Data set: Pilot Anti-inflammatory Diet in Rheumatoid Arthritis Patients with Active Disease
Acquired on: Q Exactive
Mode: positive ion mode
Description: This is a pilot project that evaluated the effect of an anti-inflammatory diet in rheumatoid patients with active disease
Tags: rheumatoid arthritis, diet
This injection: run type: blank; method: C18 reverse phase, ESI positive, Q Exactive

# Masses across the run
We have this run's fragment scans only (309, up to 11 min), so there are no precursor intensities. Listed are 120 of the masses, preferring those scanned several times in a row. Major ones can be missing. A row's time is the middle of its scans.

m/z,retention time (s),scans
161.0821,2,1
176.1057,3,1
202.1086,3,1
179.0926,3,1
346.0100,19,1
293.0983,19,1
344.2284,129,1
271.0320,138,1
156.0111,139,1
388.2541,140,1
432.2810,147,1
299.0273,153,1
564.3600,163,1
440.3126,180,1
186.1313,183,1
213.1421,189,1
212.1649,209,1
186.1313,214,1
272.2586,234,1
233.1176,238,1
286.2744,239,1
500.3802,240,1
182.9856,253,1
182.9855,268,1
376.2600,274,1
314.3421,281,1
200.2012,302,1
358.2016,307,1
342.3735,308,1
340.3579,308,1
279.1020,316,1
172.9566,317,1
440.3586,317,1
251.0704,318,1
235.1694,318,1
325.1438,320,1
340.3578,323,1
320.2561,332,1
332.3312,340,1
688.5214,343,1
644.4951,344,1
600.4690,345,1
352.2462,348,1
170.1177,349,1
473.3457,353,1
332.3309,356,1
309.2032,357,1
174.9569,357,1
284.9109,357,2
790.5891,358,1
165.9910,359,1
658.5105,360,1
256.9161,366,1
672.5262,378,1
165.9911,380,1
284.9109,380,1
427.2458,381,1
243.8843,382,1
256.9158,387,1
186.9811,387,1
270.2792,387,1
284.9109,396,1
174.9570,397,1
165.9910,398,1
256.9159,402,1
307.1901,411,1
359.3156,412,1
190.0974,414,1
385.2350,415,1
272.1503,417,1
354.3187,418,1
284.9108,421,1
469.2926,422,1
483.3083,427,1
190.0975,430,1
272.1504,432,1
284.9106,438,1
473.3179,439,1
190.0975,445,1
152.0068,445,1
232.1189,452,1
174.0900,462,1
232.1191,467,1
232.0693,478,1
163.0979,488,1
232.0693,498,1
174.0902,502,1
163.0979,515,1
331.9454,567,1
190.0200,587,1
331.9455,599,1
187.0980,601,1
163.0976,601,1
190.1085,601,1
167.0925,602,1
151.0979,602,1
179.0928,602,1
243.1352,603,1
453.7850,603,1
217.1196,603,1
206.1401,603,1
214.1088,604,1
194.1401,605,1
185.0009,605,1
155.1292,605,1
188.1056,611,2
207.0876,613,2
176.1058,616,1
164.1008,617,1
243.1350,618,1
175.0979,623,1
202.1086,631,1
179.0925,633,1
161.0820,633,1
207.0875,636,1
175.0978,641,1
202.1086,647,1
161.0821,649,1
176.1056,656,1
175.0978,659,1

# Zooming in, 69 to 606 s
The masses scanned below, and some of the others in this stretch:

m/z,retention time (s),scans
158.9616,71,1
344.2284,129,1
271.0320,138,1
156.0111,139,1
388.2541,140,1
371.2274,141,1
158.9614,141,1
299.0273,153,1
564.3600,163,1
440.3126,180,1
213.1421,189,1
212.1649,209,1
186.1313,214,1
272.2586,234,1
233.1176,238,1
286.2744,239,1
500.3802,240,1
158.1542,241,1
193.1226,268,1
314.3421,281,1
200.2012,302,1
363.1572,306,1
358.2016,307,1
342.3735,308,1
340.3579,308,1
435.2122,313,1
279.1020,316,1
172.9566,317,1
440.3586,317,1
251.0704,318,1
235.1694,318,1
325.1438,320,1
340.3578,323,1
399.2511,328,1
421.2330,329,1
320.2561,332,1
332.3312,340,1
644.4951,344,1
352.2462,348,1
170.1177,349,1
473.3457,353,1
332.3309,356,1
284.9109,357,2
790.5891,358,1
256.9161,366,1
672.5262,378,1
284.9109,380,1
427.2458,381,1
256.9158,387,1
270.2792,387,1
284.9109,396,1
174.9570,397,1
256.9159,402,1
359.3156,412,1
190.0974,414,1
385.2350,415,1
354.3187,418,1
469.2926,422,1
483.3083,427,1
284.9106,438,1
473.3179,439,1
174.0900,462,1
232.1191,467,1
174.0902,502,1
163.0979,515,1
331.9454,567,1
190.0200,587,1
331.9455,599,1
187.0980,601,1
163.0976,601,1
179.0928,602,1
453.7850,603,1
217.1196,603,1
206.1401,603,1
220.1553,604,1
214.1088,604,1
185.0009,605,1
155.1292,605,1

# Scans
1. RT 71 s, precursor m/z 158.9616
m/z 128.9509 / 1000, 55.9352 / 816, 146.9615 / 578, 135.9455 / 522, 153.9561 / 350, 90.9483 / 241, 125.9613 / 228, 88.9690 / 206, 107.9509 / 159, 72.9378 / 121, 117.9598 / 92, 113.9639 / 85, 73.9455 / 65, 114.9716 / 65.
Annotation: Reads as salt cluster ion.

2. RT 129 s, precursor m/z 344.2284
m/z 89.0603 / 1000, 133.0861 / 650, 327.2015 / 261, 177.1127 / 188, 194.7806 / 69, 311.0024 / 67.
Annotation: Best structure, with high confidence: heptaethylene glycol, OCCOCCOCCOCCOCCOCCOCCO (C14H30O8, [M+NH4]+). Class: Organooxygen compounds.
Chance of each structure for C14H30O8 [M+NH4]+:
heptaethylene glycol, OCCOCCOCCOCCOCCOCCOCCO, p=0.95
not listed, p=0.05
Annotated peaks:
m/z 89.0603 C4H9O2+ from *CCOCCO
m/z 133.0861 C6H13O3+ from *CCOCCOCCO
m/z 177.1127 C8H17O4+ from *CCOCCOCCOCCO
m/z 327.2015 C14H31O8+

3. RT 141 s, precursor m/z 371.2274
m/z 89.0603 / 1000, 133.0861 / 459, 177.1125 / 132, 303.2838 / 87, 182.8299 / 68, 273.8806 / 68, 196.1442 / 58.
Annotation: Best structure, with high confidence: Octaethylene glycol, OCCOCCOCCOCCOCCOCCOCCOCCO (C16H34O9, [M+H]+). Class: Organooxygen compounds.
Chance of each structure for C16H34O9 [M+H]+:
Octaethylene glycol, OCCOCCOCCOCCOCCOCCOCCOCCO, p=0.90
not listed, p=0.10
Annotated peaks:
m/z 89.0603 C4H9O2+ from *CCOCCO
m/z 133.0861 C6H13O3+ from *CCOCCOCCO
m/z 177.1125 C8H17O4+ from *CCOCCOCCOCCO

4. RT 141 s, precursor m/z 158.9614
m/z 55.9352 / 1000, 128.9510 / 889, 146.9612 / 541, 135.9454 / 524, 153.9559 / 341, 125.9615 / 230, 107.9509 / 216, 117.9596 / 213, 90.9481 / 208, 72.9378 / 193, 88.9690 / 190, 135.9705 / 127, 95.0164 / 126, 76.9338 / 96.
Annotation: Reads as salt cluster ion.

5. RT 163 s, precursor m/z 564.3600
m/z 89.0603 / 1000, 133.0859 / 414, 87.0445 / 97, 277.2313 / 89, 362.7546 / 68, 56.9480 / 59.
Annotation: Best structure, with high confidence: dodecaethylene glycol, OCCOCCOCCOCCOCCOCCOCCOCCOCCOCCOCCOCCO (C24H50O13, [M+NH4]+). Class: Organooxygen compounds.
Chance of each structure for C24H50O13 [M+NH4]+:
dodecaethylene glycol, OCCOCCOCCOCCOCCOCCOCCOCCOCCOCCOCCOCCO, p=0.94
not listed, p=0.06
Annotated peaks:
m/z 87.0445 C4H7O2+
m/z 89.0603 C4H9O2+ from *CCOCCO
m/z 133.0859 C6H13O3+ from *CCOCCOCCO

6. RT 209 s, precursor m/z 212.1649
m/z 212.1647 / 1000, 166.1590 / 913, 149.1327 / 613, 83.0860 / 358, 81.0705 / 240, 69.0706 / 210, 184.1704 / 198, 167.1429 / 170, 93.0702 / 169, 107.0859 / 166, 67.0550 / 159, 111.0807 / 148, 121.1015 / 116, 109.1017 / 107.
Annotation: Ion formula C12H22NO2+; adduct and structure open.
Annotated peaks:
m/z 67.0550 C5H7+
m/z 69.0706 C5H9+
m/z 81.0705 C6H9+
m/z 83.0860 C6H11+
m/z 93.0702 C7H9+
m/z 107.0859 C8H11+
m/z 109.1017 C8H13+
m/z 111.0807 C7H11O+
m/z 121.1015 C9H13+
m/z 149.1327 C11H17+
m/z 166.1590 C11H20N+
m/z 167.1429 C11H19O+
m/z 184.1704 C11H22NO+
m/z 212.1647 C12H22NO2+ (precursor)

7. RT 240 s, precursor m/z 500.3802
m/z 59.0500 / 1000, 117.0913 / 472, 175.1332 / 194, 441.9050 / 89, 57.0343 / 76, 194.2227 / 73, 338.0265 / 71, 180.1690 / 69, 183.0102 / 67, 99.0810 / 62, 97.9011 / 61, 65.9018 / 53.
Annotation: [M+NH4]+ of C24H50O9, probably PPG (8), CC(O)COC(C)COC(C)COC(C)COC(C)COC(C)COC(C)COC(C)CO. Class: Organooxygen compounds.
Chance of each structure for C24H50O9 [M+NH4]+:
PPG (8), CC(O)COC(C)COC(C)COC(C)COC(C)COC(C)COC(C)COC(C)CO, p=0.70
CC(O)COC(C)COC(C)COC(C)COCC(C)OCC(C)OCC(C)OCC(C)O, p=0.06
not listed, p=0.24
Annotated peaks:
m/z 57.0343 C3H5O+
m/z 59.0500 C3H7O+
m/z 99.0810 C6H11O+
m/z 117.0913 C6H13O2+
m/z 175.1332 C9H19O3+

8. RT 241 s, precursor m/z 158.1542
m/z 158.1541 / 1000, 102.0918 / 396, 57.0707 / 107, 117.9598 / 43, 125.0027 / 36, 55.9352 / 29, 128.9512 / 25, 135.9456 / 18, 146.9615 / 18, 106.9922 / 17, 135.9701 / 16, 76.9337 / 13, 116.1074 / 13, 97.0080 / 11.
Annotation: C9H20NO+; most likely C9H19NO as [M+H]+. No structure assigned.
Annotated peaks:
m/z 57.0707 C4H9+
m/z 102.0918 C5H12NO+
m/z 158.1541 C9H20NO+ (precursor)

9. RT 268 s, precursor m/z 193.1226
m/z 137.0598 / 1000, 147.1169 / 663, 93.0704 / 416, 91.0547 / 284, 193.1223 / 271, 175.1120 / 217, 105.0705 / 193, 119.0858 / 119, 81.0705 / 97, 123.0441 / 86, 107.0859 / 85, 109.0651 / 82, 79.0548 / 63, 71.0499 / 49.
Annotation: Ion formula C12H17O2+; adduct and structure open.
Annotated peaks:
m/z 71.0499 C4H7O+
m/z 79.0548 C6H7+
m/z 81.0705 C6H9+
m/z 91.0547 C7H7+
m/z 93.0704 C7H9+
m/z 105.0705 C8H9+
m/z 107.0859 C8H11+
m/z 109.0651 C7H9O+
m/z 119.0858 C9H11+
m/z 123.0441 C7H7O2+
m/z 137.0598 C8H9O2+
m/z 147.1169 C11H15+
m/z 175.1120 C12H15O+
m/z 193.1223 C12H17O2+ (precursor)

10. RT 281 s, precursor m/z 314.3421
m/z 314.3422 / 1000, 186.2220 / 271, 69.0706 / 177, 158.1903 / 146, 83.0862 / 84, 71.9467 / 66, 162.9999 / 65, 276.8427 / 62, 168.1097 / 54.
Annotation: Ion formula C20H44NO+; adduct and structure open.
Chance of each structure for C20H43NO [M+H]+:
Paecilaminol, CCC(C)CC(C)CCCCCCCCCCC(O)C(C)N, p=0.11
CCCCCCCCN(CCCC)CCCCCCCCO (in silico), p=0.04
CCCCCCCCN(CCCC)CCCCCC(O)CC (in silico), p=0.03
not listed, p=0.82
Annotated peaks:
m/z 69.0706 C5H9+
m/z 83.0862 C6H11+
m/z 158.1903 C10H24N+
m/z 186.2220 C12H28N+
m/z 314.3422 C20H44NO+ (precursor)

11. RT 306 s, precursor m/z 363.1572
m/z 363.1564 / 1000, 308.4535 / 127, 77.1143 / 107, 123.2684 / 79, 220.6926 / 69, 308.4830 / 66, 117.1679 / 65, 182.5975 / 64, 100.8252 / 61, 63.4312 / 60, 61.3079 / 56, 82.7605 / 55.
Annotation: Ion formula C21H24NaO4+; adduct and structure open. Another ion of the same compound would help confirm this.

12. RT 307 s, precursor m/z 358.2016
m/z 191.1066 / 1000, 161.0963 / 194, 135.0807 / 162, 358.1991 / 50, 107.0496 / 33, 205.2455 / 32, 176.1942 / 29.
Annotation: [M+NH4]+ of C21H24O4, probably Bisphenol A diglycidyl ether, CC(C)(c1ccc(OCC2CO2)cc1)c1ccc(OCC2CO2)cc1. Class: Benzene and substituted derivatives.
Chance of each structure for C21H24O4 [M+NH4]+:
Bisphenol A diglycidyl ether, CC(C)(c1ccc(OCC2CO2)cc1)c1ccc(OCC2CO2)cc1, p=0.90
not listed, p=0.10
Annotated peaks:
m/z 135.0807 C9H11O+
m/z 161.0963 C11H13O+
m/z 191.1066 C12H15O2+ from *C(C)(C)c1ccc(OCC2CO2)cc1
m/z 358.1991 C21H28NO4+ (precursor)

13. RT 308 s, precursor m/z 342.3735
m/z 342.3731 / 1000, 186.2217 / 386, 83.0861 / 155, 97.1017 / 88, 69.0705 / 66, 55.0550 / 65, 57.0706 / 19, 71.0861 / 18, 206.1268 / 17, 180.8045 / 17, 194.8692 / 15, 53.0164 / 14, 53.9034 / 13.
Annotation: Ion formula C22H48NO+; adduct and structure open.
Annotated peaks:
m/z 55.0550 C4H7+
m/z 57.0706 C4H9+
m/z 69.0705 C5H9+
m/z 71.0861 C5H11+
m/z 83.0861 C6H11+
m/z 97.1017 C7H13+
m/z 186.2217 C12H28N+
m/z 342.3731 C22H48NO+ (precursor)

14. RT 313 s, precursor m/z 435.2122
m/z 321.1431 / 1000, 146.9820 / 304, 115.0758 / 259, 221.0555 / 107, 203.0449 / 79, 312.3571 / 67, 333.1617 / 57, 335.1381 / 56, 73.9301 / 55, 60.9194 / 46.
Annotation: C18H37NaO8P+; most likely C18H37O8P as [M+Na]+. No structure assigned. Class: Organic phosphoric acids and derivatives.
Chance of each structure for C18H37O8P [M+Na]+:
bis(2-butoxyethyl) 2-(4-oxobutoxy)ethyl phosphate, CCCCOCCOP(=O)(OCCOCCCC)OCCOCCCC=O, p=0.11
CCCCOCCOP(=O)(OCCOCCCC)OCCOC(=O)CCC (in silico), p=0.08
CCCCOCCOP(=O)(OCCOCCCC)OCCOC(=O)C(C)C (in silico), p=0.03
not listed, p=0.78
Annotated peaks:
m/z 115.0758 C6H11O2+
m/z 146.9820 C2H5NaO4P+
m/z 203.0449 C6H13NaO4P+
m/z 221.0555 C6H15NaO5P+
m/z 321.1431 C12H27NaO6P+

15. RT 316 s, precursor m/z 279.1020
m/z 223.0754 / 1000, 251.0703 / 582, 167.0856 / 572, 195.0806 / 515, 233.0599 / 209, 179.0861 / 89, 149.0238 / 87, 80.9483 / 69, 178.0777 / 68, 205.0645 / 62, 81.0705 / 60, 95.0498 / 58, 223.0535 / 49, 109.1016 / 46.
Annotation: Ion formula C18H15O3+; adduct and structure open.
Annotated peaks:
m/z 81.0705 C6H9+
m/z 95.0498 C6H7O+
m/z 149.0238 C8H5O3+
m/z 167.0856 C13H11+
m/z 179.0861 C14H11+
m/z 195.0806 C14H11O+
m/z 205.0645 C15H9O+
m/z 223.0754 C15H11O2+
m/z 233.0599 C16H9O2+
m/z 251.0703 C16H11O3+

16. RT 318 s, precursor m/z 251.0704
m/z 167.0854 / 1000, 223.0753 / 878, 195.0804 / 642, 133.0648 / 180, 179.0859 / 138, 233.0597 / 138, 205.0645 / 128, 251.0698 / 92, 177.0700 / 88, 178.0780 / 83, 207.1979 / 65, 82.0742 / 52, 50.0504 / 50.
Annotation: Ion formula C16H11O3+; adduct and structure open.
Annotated peaks:
m/z 167.0854 C13H11+
m/z 177.0700 C14H9+
m/z 179.0859 C14H11+
m/z 195.0804 C14H11O+
m/z 205.0645 C15H9O+
m/z 223.0753 C15H11O2+
m/z 233.0597 C16H9O2+
m/z 251.0698 C16H11O3+ (precursor)

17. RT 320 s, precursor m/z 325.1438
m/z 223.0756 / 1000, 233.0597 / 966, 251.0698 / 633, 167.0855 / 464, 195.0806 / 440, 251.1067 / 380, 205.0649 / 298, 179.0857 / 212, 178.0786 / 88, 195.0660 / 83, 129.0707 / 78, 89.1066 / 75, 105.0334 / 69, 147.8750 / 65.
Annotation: Ion formula C20H21O4+; adduct and structure open.
Annotated peaks:
m/z 105.0334 C7H5O+
m/z 129.0707 C10H9+
m/z 167.0855 C13H11+
m/z 179.0857 C14H11+
m/z 195.0660 C10H11O4+
m/z 195.0806 C14H11O+
m/z 205.0649 C15H9O+
m/z 223.0756 C15H11O2+
m/z 251.0698 C16H11O3+
m/z 251.1067 C17H15O2+

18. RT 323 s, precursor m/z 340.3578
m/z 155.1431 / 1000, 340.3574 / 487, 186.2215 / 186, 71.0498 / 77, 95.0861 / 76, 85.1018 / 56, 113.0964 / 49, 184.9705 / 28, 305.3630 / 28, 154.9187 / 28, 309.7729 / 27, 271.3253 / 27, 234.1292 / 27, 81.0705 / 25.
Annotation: Ion formula C22H46NO+; adduct and structure open.
Annotated peaks:
m/z 71.0498 C4H7O+
m/z 85.1018 C6H13+
m/z 95.0861 C7H11+
m/z 113.0964 C7H13O+
m/z 155.1431 C10H19O+
m/z 186.2215 C12H28N+
m/z 340.3574 C22H46NO+ (precursor)

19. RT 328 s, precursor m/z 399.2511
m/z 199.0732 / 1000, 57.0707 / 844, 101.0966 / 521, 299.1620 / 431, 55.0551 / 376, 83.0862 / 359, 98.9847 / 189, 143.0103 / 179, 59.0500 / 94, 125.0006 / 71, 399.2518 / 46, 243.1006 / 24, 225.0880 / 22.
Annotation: Best structure, with high confidence: Tri(butoxyethyl)phosphate, CCCCOCCOP(=O)(OCCOCCCC)OCCOCCCC (C18H39O7P, [M+H]+). Class: Organic phosphoric acids and derivatives.
Chance of each structure for C18H39O7P [M+H]+:
Tri(butoxyethyl)phosphate, CCCCOCCOP(=O)(OCCOCCCC)OCCOCCCC, p=0.97
not listed, p=0.03
Annotated peaks:
m/z 55.0551 C4H7+
m/z 57.0707 C4H9+ from *CCCC
m/z 59.0500 C3H7O+
m/z 83.0862 C6H11+
m/z 98.9847 H4O4P+
m/z 101.0966 C6H13O+ from *CCOCCCC
m/z 125.0006 C2H6O4P+
m/z 143.0103 C2H8O5P+
m/z 199.0732 C6H16O5P+
m/z 299.1620 C12H28O6P+ from *OP(=O)(OCCOCCCC)OCCOCCCC
m/z 399.2518 C18H40O7P+ (precursor)

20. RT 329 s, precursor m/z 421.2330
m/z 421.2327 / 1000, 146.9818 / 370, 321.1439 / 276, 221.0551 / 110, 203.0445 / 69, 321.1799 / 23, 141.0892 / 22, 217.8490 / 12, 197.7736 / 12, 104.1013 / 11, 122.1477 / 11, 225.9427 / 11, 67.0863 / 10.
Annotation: Comes out with scan 19, and the two masses fit one molecule, C18H39O7P, as [M+H]+ there and [M+Na]+ here. That would make the ion C18H39NaO7P+.
Chance of each structure for C18H39O7P [M+Na]+:
Tri(butoxyethyl)phosphate, CCCCOCCOP(=O)(OCCOCCCC)OCCOCCCC, p=0.17
not listed, p=0.83
Annotated peaks:
m/z 141.0892 C6H14NaO2+
m/z 146.9818 C2H5NaO4P+
m/z 203.0445 C6H13NaO4P+
m/z 221.0551 C6H15NaO5P+
m/z 321.1439 C12H27NaO6P+
m/z 321.1799 C13H31NaO5P+
m/z 421.2327 C18H39NaO7P+ (precursor)

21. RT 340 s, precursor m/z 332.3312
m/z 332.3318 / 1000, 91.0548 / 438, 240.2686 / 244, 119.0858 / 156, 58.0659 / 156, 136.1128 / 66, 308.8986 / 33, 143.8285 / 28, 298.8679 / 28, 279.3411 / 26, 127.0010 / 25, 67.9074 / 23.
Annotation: Tentative composition C23H42N+.
Annotated peaks:
m/z 58.0659 C3H8N+
m/z 91.0548 C7H7+
m/z 119.0858 C9H11+
m/z 136.1128 C9H14N+
m/z 240.2686 C16H34N+
m/z 332.3318 C23H42N+ (precursor)

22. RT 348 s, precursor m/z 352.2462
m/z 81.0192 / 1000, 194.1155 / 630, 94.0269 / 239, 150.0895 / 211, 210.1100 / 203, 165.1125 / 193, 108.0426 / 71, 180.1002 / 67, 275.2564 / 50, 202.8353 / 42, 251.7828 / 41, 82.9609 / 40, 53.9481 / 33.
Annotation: C18H35NNaO4+; most likely C18H35NO4 as [M+Na]+. No structure assigned.
Chance of each structure for C18H35NO4 [M+Na]+:
CCCCCCCCC1OOC(CCCCCCCC(N)=O)O1 (in silico), p=0.19
not listed, p=0.81
Annotated peaks:
m/z 94.0269 C3H5NNaO+
m/z 108.0426 C4H7NNaO+
m/z 150.0895 C7H13NNaO+
m/z 165.1125 C7H17O4+
m/z 180.1002 C8H15NNaO2+
m/z 194.1155 C9H17NNaO2+
m/z 210.1100 C9H17NNaO3+

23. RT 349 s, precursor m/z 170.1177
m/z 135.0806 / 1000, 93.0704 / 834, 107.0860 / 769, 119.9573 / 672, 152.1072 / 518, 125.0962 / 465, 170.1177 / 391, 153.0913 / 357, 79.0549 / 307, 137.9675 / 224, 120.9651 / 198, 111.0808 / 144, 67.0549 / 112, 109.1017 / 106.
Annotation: Ion formula C9H16NO2+; adduct and structure open.
Annotated peaks:
m/z 67.0549 C5H7+
m/z 79.0549 C6H7+
m/z 93.0704 C7H9+
m/z 107.0860 C8H11+
m/z 109.1017 C8H13+
m/z 111.0808 C7H11O+
m/z 125.0962 C8H13O+
m/z 135.0806 C9H11O+
m/z 152.1072 C9H14NO+
m/z 153.0913 C9H13O2+
m/z 170.1177 C9H16NO2+ (precursor)

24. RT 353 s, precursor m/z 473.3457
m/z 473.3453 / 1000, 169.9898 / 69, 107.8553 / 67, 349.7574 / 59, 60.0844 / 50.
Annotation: Ion formula C24H50NaO7+; adduct and structure open. Another ion of the same compound would help confirm this.

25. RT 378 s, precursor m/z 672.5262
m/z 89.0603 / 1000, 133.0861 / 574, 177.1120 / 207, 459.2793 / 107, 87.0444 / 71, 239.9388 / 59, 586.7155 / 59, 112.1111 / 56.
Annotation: C34H74NO11+; most likely C34H70O11 as [M+NH4]+. No structure assigned. Class: Organooxygen compounds.
Chance of each structure for C34H70O11 [M+NH4]+:
CCCCCCCCCCCCCCOCCOCCOCCOCCOCCOCCOCCOCCOCCOCCO, p=0.28
CCCCCCCCCCCCC(C)OCCOCCOCCOCCOCCOCCOCCOCCOCCOCCO (in silico), p=0.05
not listed, p=0.67
Annotated peaks:
m/z 87.0444 C4H7O2+
m/z 89.0603 C4H9O2+
m/z 133.0861 C6H13O3+
m/z 177.1120 C8H17O4+
m/z 459.2793 C20H43O11+

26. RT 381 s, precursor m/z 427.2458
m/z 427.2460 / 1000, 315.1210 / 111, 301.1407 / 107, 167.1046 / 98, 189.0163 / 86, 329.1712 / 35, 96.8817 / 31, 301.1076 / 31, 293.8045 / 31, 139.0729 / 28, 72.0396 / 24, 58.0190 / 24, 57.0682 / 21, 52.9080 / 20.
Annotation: C24H36NaO5+; most likely C24H36O5 as [M+Na]+. No structure assigned. Class: Benzene and substituted derivatives.
Chance of each structure for C24H36O5 [M+Na]+:
2-O-octanoyl 1-O-octyl benzene-1,2-dicarboxylate, CCCCCCCCOC(=O)c1ccccc1C(=O)OC(=O)CCCCCCC, p=0.07
CCCCC(CC)COC(=O)c1ccccc1C(=O)OCC(CC)CCC(C)=O (in silico), p=0.04
not listed, p=0.89
Annotated peaks:
m/z 139.0729 C6H12NaO2+
m/z 167.1046 C8H16NaO2+
m/z 189.0163 C8H6NaO4+
m/z 301.1407 C16H22NaO4+
m/z 315.1210 C16H20NaO5+
m/z 427.2460 C24H36NaO5+ (precursor)

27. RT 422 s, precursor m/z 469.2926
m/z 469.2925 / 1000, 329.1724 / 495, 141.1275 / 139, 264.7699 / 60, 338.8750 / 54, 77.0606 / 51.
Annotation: Tentative composition C27H42NaO5+. Another ion of the same compound would help confirm this.
Annotated peaks:
m/z 77.0606 C3H9O2+
m/z 141.1275 C9H17O+
m/z 329.1724 C18H26NaO4+
m/z 469.2925 C27H42NaO5+ (precursor)

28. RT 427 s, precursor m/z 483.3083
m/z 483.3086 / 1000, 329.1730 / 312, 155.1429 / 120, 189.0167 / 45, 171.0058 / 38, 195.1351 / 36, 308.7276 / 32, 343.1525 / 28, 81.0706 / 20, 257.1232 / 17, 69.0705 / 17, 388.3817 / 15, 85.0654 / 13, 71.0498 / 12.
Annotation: Formula candidates: C23H48O8P+ 0.63. If right, neutral C23H47O8P, [M+H]+. Assuming C23H48O8P+: assigned product ions: 343.1525 C13H28O8P+, 329.1730 C13H30O7P+, 189.0167 C3H10O7P+, 171.0058 C3H8O6P+, 155.1429 C10H19O+, 85.0654 C5H9O+, 81.0706 C6H9+, 69.0705 C5H9+.

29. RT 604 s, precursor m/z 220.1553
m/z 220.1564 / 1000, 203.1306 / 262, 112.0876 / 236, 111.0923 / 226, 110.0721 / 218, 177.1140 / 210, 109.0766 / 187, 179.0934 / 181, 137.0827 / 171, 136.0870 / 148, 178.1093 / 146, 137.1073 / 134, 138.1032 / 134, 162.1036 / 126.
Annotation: Tentative composition C11H18N5+. Another ion of the same compound would help confirm this.
Annotated peaks:
m/z 109.0766 C6H9N2+
m/z 110.0721 C5H8N3+
m/z 111.0923 C6H11N2+
m/z 112.0876 C5H10N3+
m/z 136.0870 C7H10N3+
m/z 137.0827 C6H9N4+
m/z 137.1073 C8H13N2+
m/z 138.1032 C7H12N3+
m/z 162.1036 C9H12N3+
m/z 178.1093 C8H12N5+
m/z 203.1306 C11H15N4+
m/z 220.1564 C11H18N5+ (precursor)

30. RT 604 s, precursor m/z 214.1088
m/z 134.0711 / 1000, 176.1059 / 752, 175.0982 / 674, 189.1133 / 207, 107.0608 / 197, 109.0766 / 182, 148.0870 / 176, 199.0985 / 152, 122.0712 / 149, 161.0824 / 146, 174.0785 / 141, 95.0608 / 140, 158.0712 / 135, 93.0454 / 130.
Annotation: C11H12N5+; most likely C11H11N5 as [M+H]+. No structure assigned. A better scan would help confirm this.
Annotated peaks:
m/z 93.0454 C5H5N2+
m/z 95.0608 C5H7N2+
m/z 107.0608 C6H7N2+
m/z 109.0766 C6H9N2+
m/z 122.0712 C6H8N3+
m/z 134.0711 C7H8N3+
m/z 148.0870 C8H10N3+
m/z 158.0712 C9H8N3+
m/z 161.0824 C8H9N4+
m/z 174.0785 C8H8N5+
m/z 175.0982 C9H11N4+

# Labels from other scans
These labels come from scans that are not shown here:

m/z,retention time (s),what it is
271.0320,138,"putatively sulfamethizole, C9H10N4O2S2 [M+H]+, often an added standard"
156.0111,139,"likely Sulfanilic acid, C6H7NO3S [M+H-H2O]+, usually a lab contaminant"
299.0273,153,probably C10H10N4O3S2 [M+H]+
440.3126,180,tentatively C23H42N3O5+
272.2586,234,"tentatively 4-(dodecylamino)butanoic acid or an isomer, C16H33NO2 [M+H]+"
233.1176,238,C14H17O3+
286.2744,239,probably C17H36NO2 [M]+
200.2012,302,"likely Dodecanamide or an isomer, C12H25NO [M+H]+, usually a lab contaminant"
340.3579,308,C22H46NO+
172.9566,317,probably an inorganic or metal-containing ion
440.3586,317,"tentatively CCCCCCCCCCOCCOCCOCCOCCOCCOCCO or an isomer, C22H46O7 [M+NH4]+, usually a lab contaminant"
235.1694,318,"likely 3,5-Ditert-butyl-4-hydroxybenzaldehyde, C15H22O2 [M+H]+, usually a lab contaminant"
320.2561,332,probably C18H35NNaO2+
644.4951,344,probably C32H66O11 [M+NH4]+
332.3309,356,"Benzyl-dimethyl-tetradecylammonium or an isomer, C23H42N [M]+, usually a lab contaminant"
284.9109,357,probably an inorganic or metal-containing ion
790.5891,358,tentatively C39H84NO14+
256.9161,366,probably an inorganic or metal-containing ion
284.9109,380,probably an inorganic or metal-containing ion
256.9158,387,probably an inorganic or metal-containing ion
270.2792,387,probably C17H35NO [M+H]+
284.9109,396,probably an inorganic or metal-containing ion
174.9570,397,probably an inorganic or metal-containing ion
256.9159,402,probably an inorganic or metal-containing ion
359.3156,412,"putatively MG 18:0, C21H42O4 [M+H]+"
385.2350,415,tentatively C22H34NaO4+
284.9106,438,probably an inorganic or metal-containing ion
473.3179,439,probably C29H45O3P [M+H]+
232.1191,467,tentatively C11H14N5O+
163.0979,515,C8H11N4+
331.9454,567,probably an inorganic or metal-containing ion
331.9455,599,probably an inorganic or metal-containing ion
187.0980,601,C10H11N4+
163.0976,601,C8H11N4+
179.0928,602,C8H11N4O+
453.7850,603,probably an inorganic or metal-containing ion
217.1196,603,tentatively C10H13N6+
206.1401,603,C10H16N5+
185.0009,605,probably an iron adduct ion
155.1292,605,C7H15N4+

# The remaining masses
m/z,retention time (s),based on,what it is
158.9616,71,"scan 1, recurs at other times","probably a salt cluster ion (perhaps background, or a peak's tail)"
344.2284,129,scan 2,"heptaethylene glycol, C14H30O8 [M+NH4]+, usually a lab contaminant"
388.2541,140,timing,"probably [M+NH4]+ of the molecule that gives 371.2274 (Octaethylene glycol), usually a lab contaminant"
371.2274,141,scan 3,"Octaethylene glycol, C16H34O9 [M+H]+, usually a lab contaminant"
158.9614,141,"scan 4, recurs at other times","probably a salt cluster ion (perhaps background, or a peak's tail)"
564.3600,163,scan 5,"dodecaethylene glycol, C24H50O13 [M+NH4]+, usually a lab contaminant"
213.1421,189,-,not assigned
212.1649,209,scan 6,C12H22NO2+
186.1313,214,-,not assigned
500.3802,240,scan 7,"likely PPG (8), C24H50O9 [M+NH4]+, usually a lab contaminant"
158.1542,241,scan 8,probably C9H19NO [M+H]+
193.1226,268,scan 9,C12H17O2+
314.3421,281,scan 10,C20H44NO+
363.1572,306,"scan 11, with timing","probably [M+Na]+ of the molecule that gives 358.2016 (likely Bisphenol A diglycidyl ether), usually a lab contaminant"
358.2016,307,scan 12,"likely Bisphenol A diglycidyl ether, C21H24O4 [M+NH4]+, usually a lab contaminant"
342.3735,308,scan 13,C22H48NO+
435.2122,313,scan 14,probably C18H37O8P [M+Na]+
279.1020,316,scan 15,C18H15O3+
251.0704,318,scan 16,C16H11O3+
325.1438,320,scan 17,C20H21O4+
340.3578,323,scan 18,C22H46NO+
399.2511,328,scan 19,"Tri(butoxyethyl)phosphate, C18H39O7P [M+H]+, usually a lab contaminant"
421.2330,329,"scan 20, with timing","probably [M+Na]+ of the molecule that gives 399.2511 (Tri(butoxyethyl)phosphate), usually a lab contaminant"
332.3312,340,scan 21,tentatively C23H42N+
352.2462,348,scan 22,probably C18H35NO4 [M+Na]+
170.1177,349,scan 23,C9H16NO2+
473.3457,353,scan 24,probably C24H50NaO7+
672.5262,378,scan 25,probably C34H70O11 [M+NH4]+
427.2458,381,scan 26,probably C24H36O5 [M+Na]+
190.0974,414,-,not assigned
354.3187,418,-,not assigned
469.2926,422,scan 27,tentatively C27H42NaO5+
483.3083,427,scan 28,not assigned
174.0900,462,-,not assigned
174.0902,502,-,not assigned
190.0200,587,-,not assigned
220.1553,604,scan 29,tentatively C11H18N5+
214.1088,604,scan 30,probably C11H11N5 [M+H]+

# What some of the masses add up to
- At 141 s, 2 masses probably come from one molecule, Octaethylene glycol (C16H34O9), usually a lab contaminant: 371.2274 [M+H]+ and 388.2541 [M+NH4]+.
- At 307 s, 2 masses probably come from one molecule, likely Bisphenol A diglycidyl ether (C21H24O4), usually a lab contaminant: 358.2016 [M+NH4]+ and 363.1572 [M+Na]+.
- At 328 s, 2 masses probably come from one molecule, Tri(butoxyethyl)phosphate (C18H39O7P), usually a lab contaminant: 399.2511 [M+H]+ and 421.2330 [M+Na]+.